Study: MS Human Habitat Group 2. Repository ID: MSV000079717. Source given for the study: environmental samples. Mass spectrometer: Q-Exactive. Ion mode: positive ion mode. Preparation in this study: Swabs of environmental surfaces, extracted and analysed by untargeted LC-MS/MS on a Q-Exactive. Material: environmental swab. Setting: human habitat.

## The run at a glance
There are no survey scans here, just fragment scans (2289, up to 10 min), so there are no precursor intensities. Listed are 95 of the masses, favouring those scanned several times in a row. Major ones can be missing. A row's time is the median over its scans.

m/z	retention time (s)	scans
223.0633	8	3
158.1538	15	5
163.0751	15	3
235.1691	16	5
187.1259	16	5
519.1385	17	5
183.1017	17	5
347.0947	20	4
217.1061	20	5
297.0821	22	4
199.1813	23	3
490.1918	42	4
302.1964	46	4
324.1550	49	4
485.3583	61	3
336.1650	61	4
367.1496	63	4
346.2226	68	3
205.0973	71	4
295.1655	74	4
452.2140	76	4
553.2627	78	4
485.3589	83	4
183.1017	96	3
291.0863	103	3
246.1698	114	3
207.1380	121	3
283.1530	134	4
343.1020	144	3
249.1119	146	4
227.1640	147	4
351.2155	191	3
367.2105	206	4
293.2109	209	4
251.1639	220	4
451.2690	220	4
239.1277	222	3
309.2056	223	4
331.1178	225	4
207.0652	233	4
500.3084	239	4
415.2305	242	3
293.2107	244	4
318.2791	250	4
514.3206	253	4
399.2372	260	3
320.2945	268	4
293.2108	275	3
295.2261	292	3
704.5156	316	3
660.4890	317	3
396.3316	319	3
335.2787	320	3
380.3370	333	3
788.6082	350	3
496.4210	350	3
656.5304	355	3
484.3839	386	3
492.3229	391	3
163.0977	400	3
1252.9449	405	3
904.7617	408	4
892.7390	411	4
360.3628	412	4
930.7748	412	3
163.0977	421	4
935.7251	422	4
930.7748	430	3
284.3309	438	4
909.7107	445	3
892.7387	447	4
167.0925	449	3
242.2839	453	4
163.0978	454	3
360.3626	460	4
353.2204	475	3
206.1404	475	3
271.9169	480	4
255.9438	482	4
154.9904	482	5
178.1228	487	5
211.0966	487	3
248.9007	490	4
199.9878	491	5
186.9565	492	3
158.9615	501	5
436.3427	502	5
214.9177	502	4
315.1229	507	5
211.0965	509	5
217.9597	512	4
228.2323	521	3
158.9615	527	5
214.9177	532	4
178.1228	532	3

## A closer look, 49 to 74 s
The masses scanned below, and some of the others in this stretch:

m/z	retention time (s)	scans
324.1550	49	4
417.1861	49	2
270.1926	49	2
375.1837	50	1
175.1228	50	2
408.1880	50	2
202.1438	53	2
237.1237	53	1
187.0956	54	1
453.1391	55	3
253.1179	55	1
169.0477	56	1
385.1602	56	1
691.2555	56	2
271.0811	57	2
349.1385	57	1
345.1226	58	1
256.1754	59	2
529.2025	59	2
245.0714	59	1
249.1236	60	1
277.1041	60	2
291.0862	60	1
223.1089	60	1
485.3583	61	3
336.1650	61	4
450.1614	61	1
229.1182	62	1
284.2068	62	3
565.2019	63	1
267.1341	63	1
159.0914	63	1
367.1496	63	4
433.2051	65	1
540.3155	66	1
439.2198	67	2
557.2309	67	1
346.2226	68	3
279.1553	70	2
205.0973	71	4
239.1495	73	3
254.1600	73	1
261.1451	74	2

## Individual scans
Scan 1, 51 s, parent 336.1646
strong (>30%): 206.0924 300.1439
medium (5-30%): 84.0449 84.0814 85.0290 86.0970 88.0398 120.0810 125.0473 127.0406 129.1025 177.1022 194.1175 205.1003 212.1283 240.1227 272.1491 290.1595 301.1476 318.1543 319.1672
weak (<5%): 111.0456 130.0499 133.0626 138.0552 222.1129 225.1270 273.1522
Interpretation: C14H26NO8+; most likely C14H25NO8 as [M+H]+. No structure assigned. (p = 0.77).
Fragment ions:
84.0449 C4H6NO+
84.0814 C5H10N+
85.0290 C4H5O2+
86.0970 C5H12N+
88.0398 C3H6NO2+
120.0810 C8H10N+
125.0473 C6H7NO2+•
130.0499 C5H8NO3+
138.0552 C7H8NO2+
194.1175 C11H16NO2+
212.1283 C11H18NO3+
222.1129 C12H16NO3+
240.1227 C12H18NO4+
272.1491 C13H22NO5+ (CH2O2 + H2O lost)
290.1595 C13H24NO6+ (CH2O2 lost)
300.1439 C14H22NO6+ (2 H2O lost)
318.1543 C14H24NO7+ (H2O lost)

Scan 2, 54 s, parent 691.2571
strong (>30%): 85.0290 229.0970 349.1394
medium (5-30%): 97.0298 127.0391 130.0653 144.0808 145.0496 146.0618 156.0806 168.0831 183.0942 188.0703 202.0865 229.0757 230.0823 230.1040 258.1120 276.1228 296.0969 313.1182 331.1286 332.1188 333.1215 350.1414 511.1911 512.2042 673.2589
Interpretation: C29H43N2O17+; most likely C29H42N2O17 as [M+H]+. No structure assigned. (p = 0.91).
Fragment ions:
85.0290 C4H5O2+
127.0391 C6H7O3+
130.0653 C9H8N+
144.0808 C10H10N+
145.0496 C6H9O4+
156.0806 C11H10N+
188.0703 C11H10NO2+
202.0865 C12H12NO2+
229.0757 C16H9N2+
229.0970 C13H13N2O2+
230.0823 C13H12NO3+
230.1040 C13H14N2O2+•
258.1120 C15H16NO3+
276.1228 C15H18NO4+
296.0969 C10H18NO9+
313.1182 C17H17N2O4+
331.1286 C17H19N2O5+
332.1188 C10H22NO11+
349.1394 C17H21N2O6+
511.1911 C23H31N2O11+

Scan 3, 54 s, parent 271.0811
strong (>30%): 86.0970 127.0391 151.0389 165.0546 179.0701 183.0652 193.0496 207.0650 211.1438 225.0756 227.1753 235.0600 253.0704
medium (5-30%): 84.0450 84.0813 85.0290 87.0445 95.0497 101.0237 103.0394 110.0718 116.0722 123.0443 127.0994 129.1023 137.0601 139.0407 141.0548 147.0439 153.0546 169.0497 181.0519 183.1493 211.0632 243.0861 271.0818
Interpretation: Losses from the precursor: H2O to 253.0704, 2 H2O to 235.0600, CH2O2 to 225.0756, CH2O2 + H2O to 207.0650. Fragments with one fitting formula: 141.0548 C7H9O3+, 127.0391 C6H7O3+, 123.0443 C7H7O2+, 103.0394 C4H7O3+, 101.0237 C4H5O3+, 95.0497 C6H7O+, 87.0445 C4H7O2+, 85.0290 C4H5O2+, 84.0813 C5H10N+, 84.0450 C4H6NO+.

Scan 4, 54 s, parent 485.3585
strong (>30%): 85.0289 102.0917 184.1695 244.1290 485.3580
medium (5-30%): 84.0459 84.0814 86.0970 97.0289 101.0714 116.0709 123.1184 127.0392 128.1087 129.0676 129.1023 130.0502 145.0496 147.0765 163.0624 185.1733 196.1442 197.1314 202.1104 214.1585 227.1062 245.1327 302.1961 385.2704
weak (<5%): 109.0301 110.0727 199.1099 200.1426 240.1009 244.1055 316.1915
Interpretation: C26H49N2O6+; most likely C26H48N2O6 as [M+H]+. No structure assigned. (p = 0.77).
Chance of each structure for C26H48N2O6 [M+H]+:
CC1(C)CC(OC(=O)CCC(=O)OC2CC(C)(C)N(CCO)C(C)(C)C2)CC(C)(C)N1CCO, p=13%
CCON1C(C)(C)CC(OC(=O)CCC(=O)OC2CC(C)(C)N(OCC)C(C)(C)C2)CC1(C)C, p=3%
something else, p=84%
Fragment ions:
84.0814 C5H10N+
85.0289 C4H5O2+
86.0970 C5H12N+
97.0289 C5H5O2+
101.0714 C4H9N2O+
102.0917 C5H12NO+
116.0709 C5H10NO2+
127.0392 C6H7O3+
129.1023 C6H13N2O+
130.0502 C5H8NO3+
145.0496 C6H9O4+
147.0765 C5H11N2O3+
184.1695 C11H22NO+
200.1426 C14H18N+
202.1104 C12H14N2O+•
214.1585 C15H20N+
227.1062 C15H15O2+
240.1009 C15H14NO2+
302.1961 C15H28NO5+
385.2704 C20H37N2O5+
485.3580 C26H49N2O6+ precursor

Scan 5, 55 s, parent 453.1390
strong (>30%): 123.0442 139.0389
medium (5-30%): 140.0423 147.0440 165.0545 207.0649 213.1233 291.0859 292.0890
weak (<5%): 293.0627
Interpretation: C21H25O11+; most likely C21H24O11 as [M+H]+. No structure assigned. (p = 0.99). Class: Flavonoids.
Chance of each structure for C21H24O11 [M+H]+:
Catechin 7-O-glucopyranoside, OCC1OC(Oc2cc(O)c3c(c2)OC(c2ccc(O)c(O)c2)C(O)C3)C(O)C(O)C1O, p=50%
Catechin-5-O-glucoside, OCC1OC(Oc2cc(O)cc3c2CC(O)C(c2ccc(O)c(O)c2)O3)C(O)C(O)C1O, p=17%
Catechin 4'-O-glucopyranoside, OCC1OC(Oc2ccc(C3Oc4cc(O)cc(O)c4CC3O)cc2O)C(O)C(O)C1O, p=7%
Catechin 3'-glucoside, OCC1OC(Oc2cc(C3Oc4cc(O)cc(O)c4CC3O)ccc2O)C(O)C(O)C1O, p=5%
something else, p=21%
Fragment ions:
123.0442 C7H7O2+
139.0389 C7H7O3+
147.0440 C9H7O2+
165.0545 C9H9O3+
207.0649 C11H11O4+
291.0859 C15H15O6+

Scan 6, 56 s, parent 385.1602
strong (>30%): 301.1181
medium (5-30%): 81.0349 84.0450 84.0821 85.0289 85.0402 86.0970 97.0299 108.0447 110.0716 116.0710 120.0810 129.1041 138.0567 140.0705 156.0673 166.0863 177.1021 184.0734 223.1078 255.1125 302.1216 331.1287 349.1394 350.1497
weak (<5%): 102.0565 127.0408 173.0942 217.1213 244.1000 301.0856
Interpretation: C17H25N2O8+; most likely C17H24N2O8 as [M+H]+. No structure assigned. (p = 0.91).
Chance of each structure for C17H24N2O8 [M+H]+:
O=C(CNCC(=O)C(O)C(O)C(O)CO)NC(Cc1ccccc1)C(=O)O (in silico), p=9%
O=C(CNCC1(O)OC(CO)C(O)C1O)NC(Cc1ccccc1)C(=O)O (in silico), p=6%
something else, p=85%
Fragment ions:
84.0450 C4H6NO+
85.0289 C4H5O2+
85.0402 C3H5N2O+
86.0970 C5H12N+
108.0447 C6H6NO+
116.0710 C5H10NO2+
120.0810 C8H10N+
140.0705 C7H10NO2+
166.0863 C9H12NO2+
177.1021 C10H13N2O+
223.1078 C11H15N2O3+
255.1125 C15H15N2O2+
301.1181 C16H17N2O4+
331.1287 C17H19N2O5+ (3 H2O lost)
349.1394 C17H21N2O6+ (2 H2O lost)

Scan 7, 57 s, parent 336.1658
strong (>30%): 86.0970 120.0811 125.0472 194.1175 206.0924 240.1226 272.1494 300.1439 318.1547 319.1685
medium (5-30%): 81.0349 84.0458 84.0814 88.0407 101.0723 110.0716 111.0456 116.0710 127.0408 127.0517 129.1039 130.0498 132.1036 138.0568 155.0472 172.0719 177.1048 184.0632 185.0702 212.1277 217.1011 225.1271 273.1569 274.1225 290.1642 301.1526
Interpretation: C14H26NO8+; most likely C14H25NO8 as [M+H]+. No structure assigned. (p = 0.77).
Fragment ions:
84.0814 C5H10N+
86.0970 C5H12N+
116.0710 C5H10NO2+
120.0811 C8H10N+
125.0472 C6H7NO2+•
127.0408 C9H5N+•
130.0498 C5H8NO3+
194.1175 C11H16NO2+
212.1277 C11H18NO3+
240.1226 C12H18NO4+
272.1494 C13H22NO5+ (CH2O2 + H2O lost)
300.1439 C14H22NO6+ (2 H2O lost)
301.1526 C14H23NO6+•
318.1547 C14H24NO7+ (H2O lost)

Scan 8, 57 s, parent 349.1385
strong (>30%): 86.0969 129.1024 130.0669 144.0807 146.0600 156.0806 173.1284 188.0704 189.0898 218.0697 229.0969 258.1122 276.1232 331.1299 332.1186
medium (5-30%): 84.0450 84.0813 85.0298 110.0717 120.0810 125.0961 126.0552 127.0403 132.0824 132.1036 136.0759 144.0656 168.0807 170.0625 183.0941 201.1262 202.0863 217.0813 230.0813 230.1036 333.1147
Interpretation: C17H21N2O6+; most likely C17H20N2O6 as [M+H]+. No structure assigned. (p = 0.77).
Chance of each structure for C17H20N2O6 [M+H]+:
O=C(O)CCCC(NC(Cc1c[nH]c2ccccc12)C(=O)O)C(=O)O, p=30%
CC(=O)OC(C)C(NC(Cc1c[nH]c2ccccc12)C(=O)O)C(=O)O, p=4%
something else, p=66%
Fragment ions:
84.0450 C4H6NO+
84.0813 C5H10N+
86.0969 C5H12N+
120.0810 C8H10N+
125.0961 C8H13O+
126.0552 C6H8NO2+
129.1024 C6H13N2O+
136.0759 C8H10NO+
144.0656 C6H10NO3+
144.0807 C10H10N+
146.0600 C9H8NO+
156.0806 C11H10N+
168.0807 C12H10N+
188.0704 C11H10NO2+
202.0863 C12H12NO2+
217.0813 C8H13N2O5+
218.0697 C11H10N2O3+•
229.0969 C13H13N2O2+
230.0813 C13H12NO3+
230.1036 C10H16NO5+
258.1122 C15H16NO3+ (C2H5NO3 lost)
276.1232 C15H18NO4+ (C2H3NO2 lost)
331.1299 C17H19N2O5+ (H2O lost)

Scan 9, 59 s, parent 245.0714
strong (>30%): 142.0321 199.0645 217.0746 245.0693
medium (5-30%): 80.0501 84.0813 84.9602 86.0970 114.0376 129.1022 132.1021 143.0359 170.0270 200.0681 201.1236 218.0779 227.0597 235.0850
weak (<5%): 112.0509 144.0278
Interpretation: Fragments with one fitting formula: 129.1022 C6H13N2O+, 86.0970 C5H12N+, 84.0813 C5H10N+, 80.0501 C5H6N+. Formula candidates: C8H13N4O3S+, score 0.41.

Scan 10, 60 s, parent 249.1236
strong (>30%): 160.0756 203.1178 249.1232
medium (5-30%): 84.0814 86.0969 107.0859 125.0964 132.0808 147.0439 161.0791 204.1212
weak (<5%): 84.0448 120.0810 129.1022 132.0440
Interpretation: [M+H]+ of C13H16N2O3; best candidate, uncertain: CC(NCCc1c[nH]c2ccc(O)cc12)C(=O)O. (p = 0.59).
Chance of each structure for C13H16N2O3 [M+H]+:
CC(NCCc1c[nH]c2ccc(O)cc12)C(=O)O, p=59%
CC(O)C(=O)NCCc1c[nH]c2ccc(O)cc12 (in silico), p=5%
something else, p=36%
Fragment ions:
84.0448 C4H6NO+
84.0814 C5H10N+
86.0969 C5H12N+
107.0859 C8H11+
120.0810 C8H10N+
125.0964 C8H13O+
129.1022 C6H13N2O+
132.0440 C8H6NO+
132.0808 C9H10N+
147.0439 C9H7O2+
160.0756 C10H10NO+ (C3H7NO2 lost)
203.1178 C12H15N2O+ (CH2O2 lost)
249.1232 C13H17N2O3+ precursor

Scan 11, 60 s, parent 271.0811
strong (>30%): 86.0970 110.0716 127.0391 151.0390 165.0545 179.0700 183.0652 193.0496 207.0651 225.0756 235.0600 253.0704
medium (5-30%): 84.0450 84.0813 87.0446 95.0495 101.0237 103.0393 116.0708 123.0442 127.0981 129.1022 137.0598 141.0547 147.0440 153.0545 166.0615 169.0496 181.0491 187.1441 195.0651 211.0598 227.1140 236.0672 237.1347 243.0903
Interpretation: Losses from the precursor: H2O to 253.0704, 2 H2O to 235.0600, CH2O2 to 225.0756, CH2O2 + H2O to 207.0651. Fragments with one fitting formula: 141.0547 C7H9O3+, 127.0391 C6H7O3+, 123.0442 C7H7O2+, 116.0708 C5H10NO2+, 103.0393 C4H7O3+, 101.0237 C4H5O3+, 95.0495 C6H7O+, 87.0446 C4H7O2+, 84.0813 C5H10N+, 84.0450 C4H6NO+.

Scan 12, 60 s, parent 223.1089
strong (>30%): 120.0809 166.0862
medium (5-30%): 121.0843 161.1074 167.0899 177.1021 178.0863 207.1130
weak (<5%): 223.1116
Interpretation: Level 3: C11H14N2O3 | [M+H]+ | Glycyl-L-phenylalanine or isomer | NCC(=O)NC(Cc1ccccc1)C(=O)O.
Fragment ions:
120.0809 C8H10N+
166.0862 C9H12NO2+ (C2H3NO lost)
177.1021 C10H13N2O+ (CH2O2 lost)

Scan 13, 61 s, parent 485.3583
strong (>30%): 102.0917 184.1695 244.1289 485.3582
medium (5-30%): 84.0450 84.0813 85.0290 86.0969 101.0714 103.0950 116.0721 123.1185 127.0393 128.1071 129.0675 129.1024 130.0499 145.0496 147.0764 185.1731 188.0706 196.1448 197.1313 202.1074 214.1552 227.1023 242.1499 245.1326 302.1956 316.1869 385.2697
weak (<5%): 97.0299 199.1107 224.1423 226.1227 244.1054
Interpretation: C26H49N2O6+; most likely C26H48N2O6 as [M+H]+. No structure assigned. (p = 0.77).
Chance of each structure for C26H48N2O6 [M+H]+:
CC1(C)CC(OC(=O)CCC(=O)OC2CC(C)(C)N(CCO)C(C)(C)C2)CC(C)(C)N1CCO, p=13%
CCON1C(C)(C)CC(OC(=O)CCC(=O)OC2CC(C)(C)N(OCC)C(C)(C)C2)CC1(C)C, p=3%
something else, p=84%
Fragment ions:
84.0450 C4H6NO+
84.0813 C5H10N+
85.0290 C4H5O2+
86.0969 C5H12N+
101.0714 C4H9N2O+
102.0917 C5H12NO+
127.0393 C6H7O3+
128.1071 C7H14NO+
129.1024 C6H13N2O+
130.0499 C5H8NO3+
145.0496 C6H9O4+
147.0764 C5H11N2O3+
184.1695 C11H22NO+
188.0706 C11H10NO2+
202.1074 C9H16NO4+
226.1227 C15H16NO+
227.1023 C10H15N2O4+
302.1956 C15H28NO5+
385.2697 C20H37N2O5+
485.3582 C26H49N2O6+ precursor

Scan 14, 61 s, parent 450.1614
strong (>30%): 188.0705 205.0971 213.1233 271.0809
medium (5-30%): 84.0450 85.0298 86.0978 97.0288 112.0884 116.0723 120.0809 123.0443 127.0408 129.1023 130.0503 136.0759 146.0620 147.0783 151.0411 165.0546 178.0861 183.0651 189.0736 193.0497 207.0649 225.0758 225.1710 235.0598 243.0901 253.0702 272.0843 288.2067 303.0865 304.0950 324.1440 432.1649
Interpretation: Fragments with one fitting formula: 136.0759 C8H10NO+, 130.0503 C5H8NO3+, 129.1023 C6H13N2O+, 123.0443 C7H7O2+, 120.0809 C8H10N+, 97.0288 C5H5O2+, 84.0450 C4H6NO+. Formula candidates: C19H24N5O8+, score 0.22.

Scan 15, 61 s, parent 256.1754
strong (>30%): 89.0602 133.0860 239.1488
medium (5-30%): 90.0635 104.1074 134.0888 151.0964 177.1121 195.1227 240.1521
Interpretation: Best structure, with high confidence: pentaethylene glycol, OCCOCCOCCOCCOCCO (C10H22O6, [M+NH4]+). (p = 0.90). Class: Organooxygen compounds.
Chance of each structure for C10H22O6 [M+NH4]+:
pentaethylene glycol, OCCOCCOCCOCCOCCO, p=90%
something else, p=10%
Fragment ions:
89.0602 C4H9O2+ (piece *CCOCCO)
151.0964 C6H15O4+ (piece *OCCOCCOCCO)
177.1121 C8H17O4+ (piece *CCOCCOCCOCCO)
195.1227 C8H19O5+ (piece *OCCOCCOCCOCCO)
239.1488 C10H23O6+ (NH3 lost)

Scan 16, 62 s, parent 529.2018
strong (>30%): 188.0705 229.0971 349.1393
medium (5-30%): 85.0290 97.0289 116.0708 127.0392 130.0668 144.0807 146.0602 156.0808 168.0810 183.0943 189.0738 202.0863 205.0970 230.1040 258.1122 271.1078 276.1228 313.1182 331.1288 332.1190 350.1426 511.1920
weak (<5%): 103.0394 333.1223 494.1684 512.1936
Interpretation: C23H33N2O12+; most likely C23H32N2O12 as [M+H]+. No structure assigned. (p = 0.96).
Fragment ions:
85.0290 C4H5O2+
97.0289 C5H5O2+
103.0394 C4H7O3+
116.0708 C5H10NO2+
127.0392 C6H7O3+
144.0807 C10H10N+
146.0602 C9H8NO+
156.0808 C11H10N+
168.0810 C12H10N+
188.0705 C11H10NO2+
202.0863 C12H12NO2+
205.0970 C11H13N2O2+
229.0971 C13H13N2O2+
230.1040 C13H14N2O2+•
258.1122 C15H16NO3+
271.1078 C15H15N2O3+
276.1228 C15H18NO4+
331.1288 C17H19N2O5+
332.1190 C10H22NO11+
349.1393 C17H21N2O6+
494.1684 C23H28NO11+ (H2O + NH3 lost)
511.1920 C23H31N2O11+ (H2O lost)

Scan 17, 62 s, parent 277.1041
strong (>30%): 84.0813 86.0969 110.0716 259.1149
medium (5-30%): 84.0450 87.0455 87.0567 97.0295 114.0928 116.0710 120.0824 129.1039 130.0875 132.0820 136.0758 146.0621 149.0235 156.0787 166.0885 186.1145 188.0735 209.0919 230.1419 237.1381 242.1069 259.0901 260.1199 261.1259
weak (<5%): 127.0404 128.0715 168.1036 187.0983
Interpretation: Comes out with scan 15, and the two masses fit one molecule, C10H22O6, as [M+NH4]+ there and [M+K]+ here. From this scan alone: Fragments with one fitting formula: 116.0710 C5H10NO2+, 86.0969 C5H12N+, 84.0813 C5H10N+, 84.0450 C4H6NO+.

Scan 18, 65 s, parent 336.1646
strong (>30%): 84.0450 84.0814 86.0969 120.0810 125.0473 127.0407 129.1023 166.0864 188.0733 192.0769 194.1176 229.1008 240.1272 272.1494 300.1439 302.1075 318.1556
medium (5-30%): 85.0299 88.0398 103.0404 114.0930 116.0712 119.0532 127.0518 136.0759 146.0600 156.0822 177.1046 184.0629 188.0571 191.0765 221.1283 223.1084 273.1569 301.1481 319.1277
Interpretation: Tentative composition C14H26NO8+.

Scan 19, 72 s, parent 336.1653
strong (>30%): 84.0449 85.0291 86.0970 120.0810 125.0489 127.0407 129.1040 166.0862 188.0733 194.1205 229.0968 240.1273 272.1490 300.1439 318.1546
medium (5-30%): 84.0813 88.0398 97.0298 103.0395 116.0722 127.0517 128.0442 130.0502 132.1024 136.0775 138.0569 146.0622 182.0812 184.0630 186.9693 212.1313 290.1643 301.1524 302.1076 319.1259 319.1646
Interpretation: C14H26NO8+; most likely C14H25NO8 as [M+H]+. No structure assigned.

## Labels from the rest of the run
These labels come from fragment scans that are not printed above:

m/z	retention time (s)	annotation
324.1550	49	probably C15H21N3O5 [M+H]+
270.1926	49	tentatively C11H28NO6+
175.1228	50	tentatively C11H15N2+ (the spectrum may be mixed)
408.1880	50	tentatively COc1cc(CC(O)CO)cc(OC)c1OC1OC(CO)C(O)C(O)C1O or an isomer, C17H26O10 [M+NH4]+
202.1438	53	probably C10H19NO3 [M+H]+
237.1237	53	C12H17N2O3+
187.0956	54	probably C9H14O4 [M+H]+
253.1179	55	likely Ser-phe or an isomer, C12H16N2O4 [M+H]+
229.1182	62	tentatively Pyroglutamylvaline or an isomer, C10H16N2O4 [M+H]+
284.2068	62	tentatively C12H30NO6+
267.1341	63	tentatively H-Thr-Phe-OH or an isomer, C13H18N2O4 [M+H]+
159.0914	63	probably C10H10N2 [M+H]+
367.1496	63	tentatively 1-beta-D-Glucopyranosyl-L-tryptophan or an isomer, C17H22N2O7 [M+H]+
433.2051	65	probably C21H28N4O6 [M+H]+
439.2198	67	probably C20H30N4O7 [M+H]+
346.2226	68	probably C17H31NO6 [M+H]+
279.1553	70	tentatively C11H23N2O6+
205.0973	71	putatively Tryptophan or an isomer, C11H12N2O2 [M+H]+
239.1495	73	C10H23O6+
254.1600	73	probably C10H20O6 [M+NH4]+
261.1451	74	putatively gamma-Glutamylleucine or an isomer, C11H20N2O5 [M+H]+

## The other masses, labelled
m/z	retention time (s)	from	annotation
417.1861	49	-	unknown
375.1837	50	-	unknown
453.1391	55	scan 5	probably C21H24O11 [M+H]+
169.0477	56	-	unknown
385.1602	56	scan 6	probably C17H24N2O8 [M+H]+
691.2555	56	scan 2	probably C29H42N2O17 [M+H]+
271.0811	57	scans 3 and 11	unknown
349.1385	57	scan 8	probably C17H20N2O6 [M+H]+
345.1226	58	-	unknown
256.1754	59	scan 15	pentaethylene glycol, C10H22O6 [M+NH4]+, usually a lab contaminant
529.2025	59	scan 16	probably C23H32N2O12 [M+H]+
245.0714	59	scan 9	unknown
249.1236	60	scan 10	tentatively CC(NCCc1c[nH]c2ccc(O)cc12)C(=O)O, C13H16N2O3 [M+H]+
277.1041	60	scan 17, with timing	probably [M+K]+ of the molecule that gives 256.1754 (pentaethylene glycol), usually a lab contaminant
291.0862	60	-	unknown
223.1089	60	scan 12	tentatively Glycyl-L-phenylalanine or an isomer, C11H14N2O3 [M+H]+
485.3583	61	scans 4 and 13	probably C26H48N2O6 [M+H]+
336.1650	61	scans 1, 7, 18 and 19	probably C14H25NO8 [M+H]+
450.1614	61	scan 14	unknown
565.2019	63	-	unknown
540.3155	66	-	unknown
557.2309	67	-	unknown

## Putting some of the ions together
- At 59 s, 2 masses probably come from one molecule, pentaethylene glycol (C10H22O6), usually a lab contaminant: 256.1754 [M+NH4]+ and 277.1041 [M+K]+.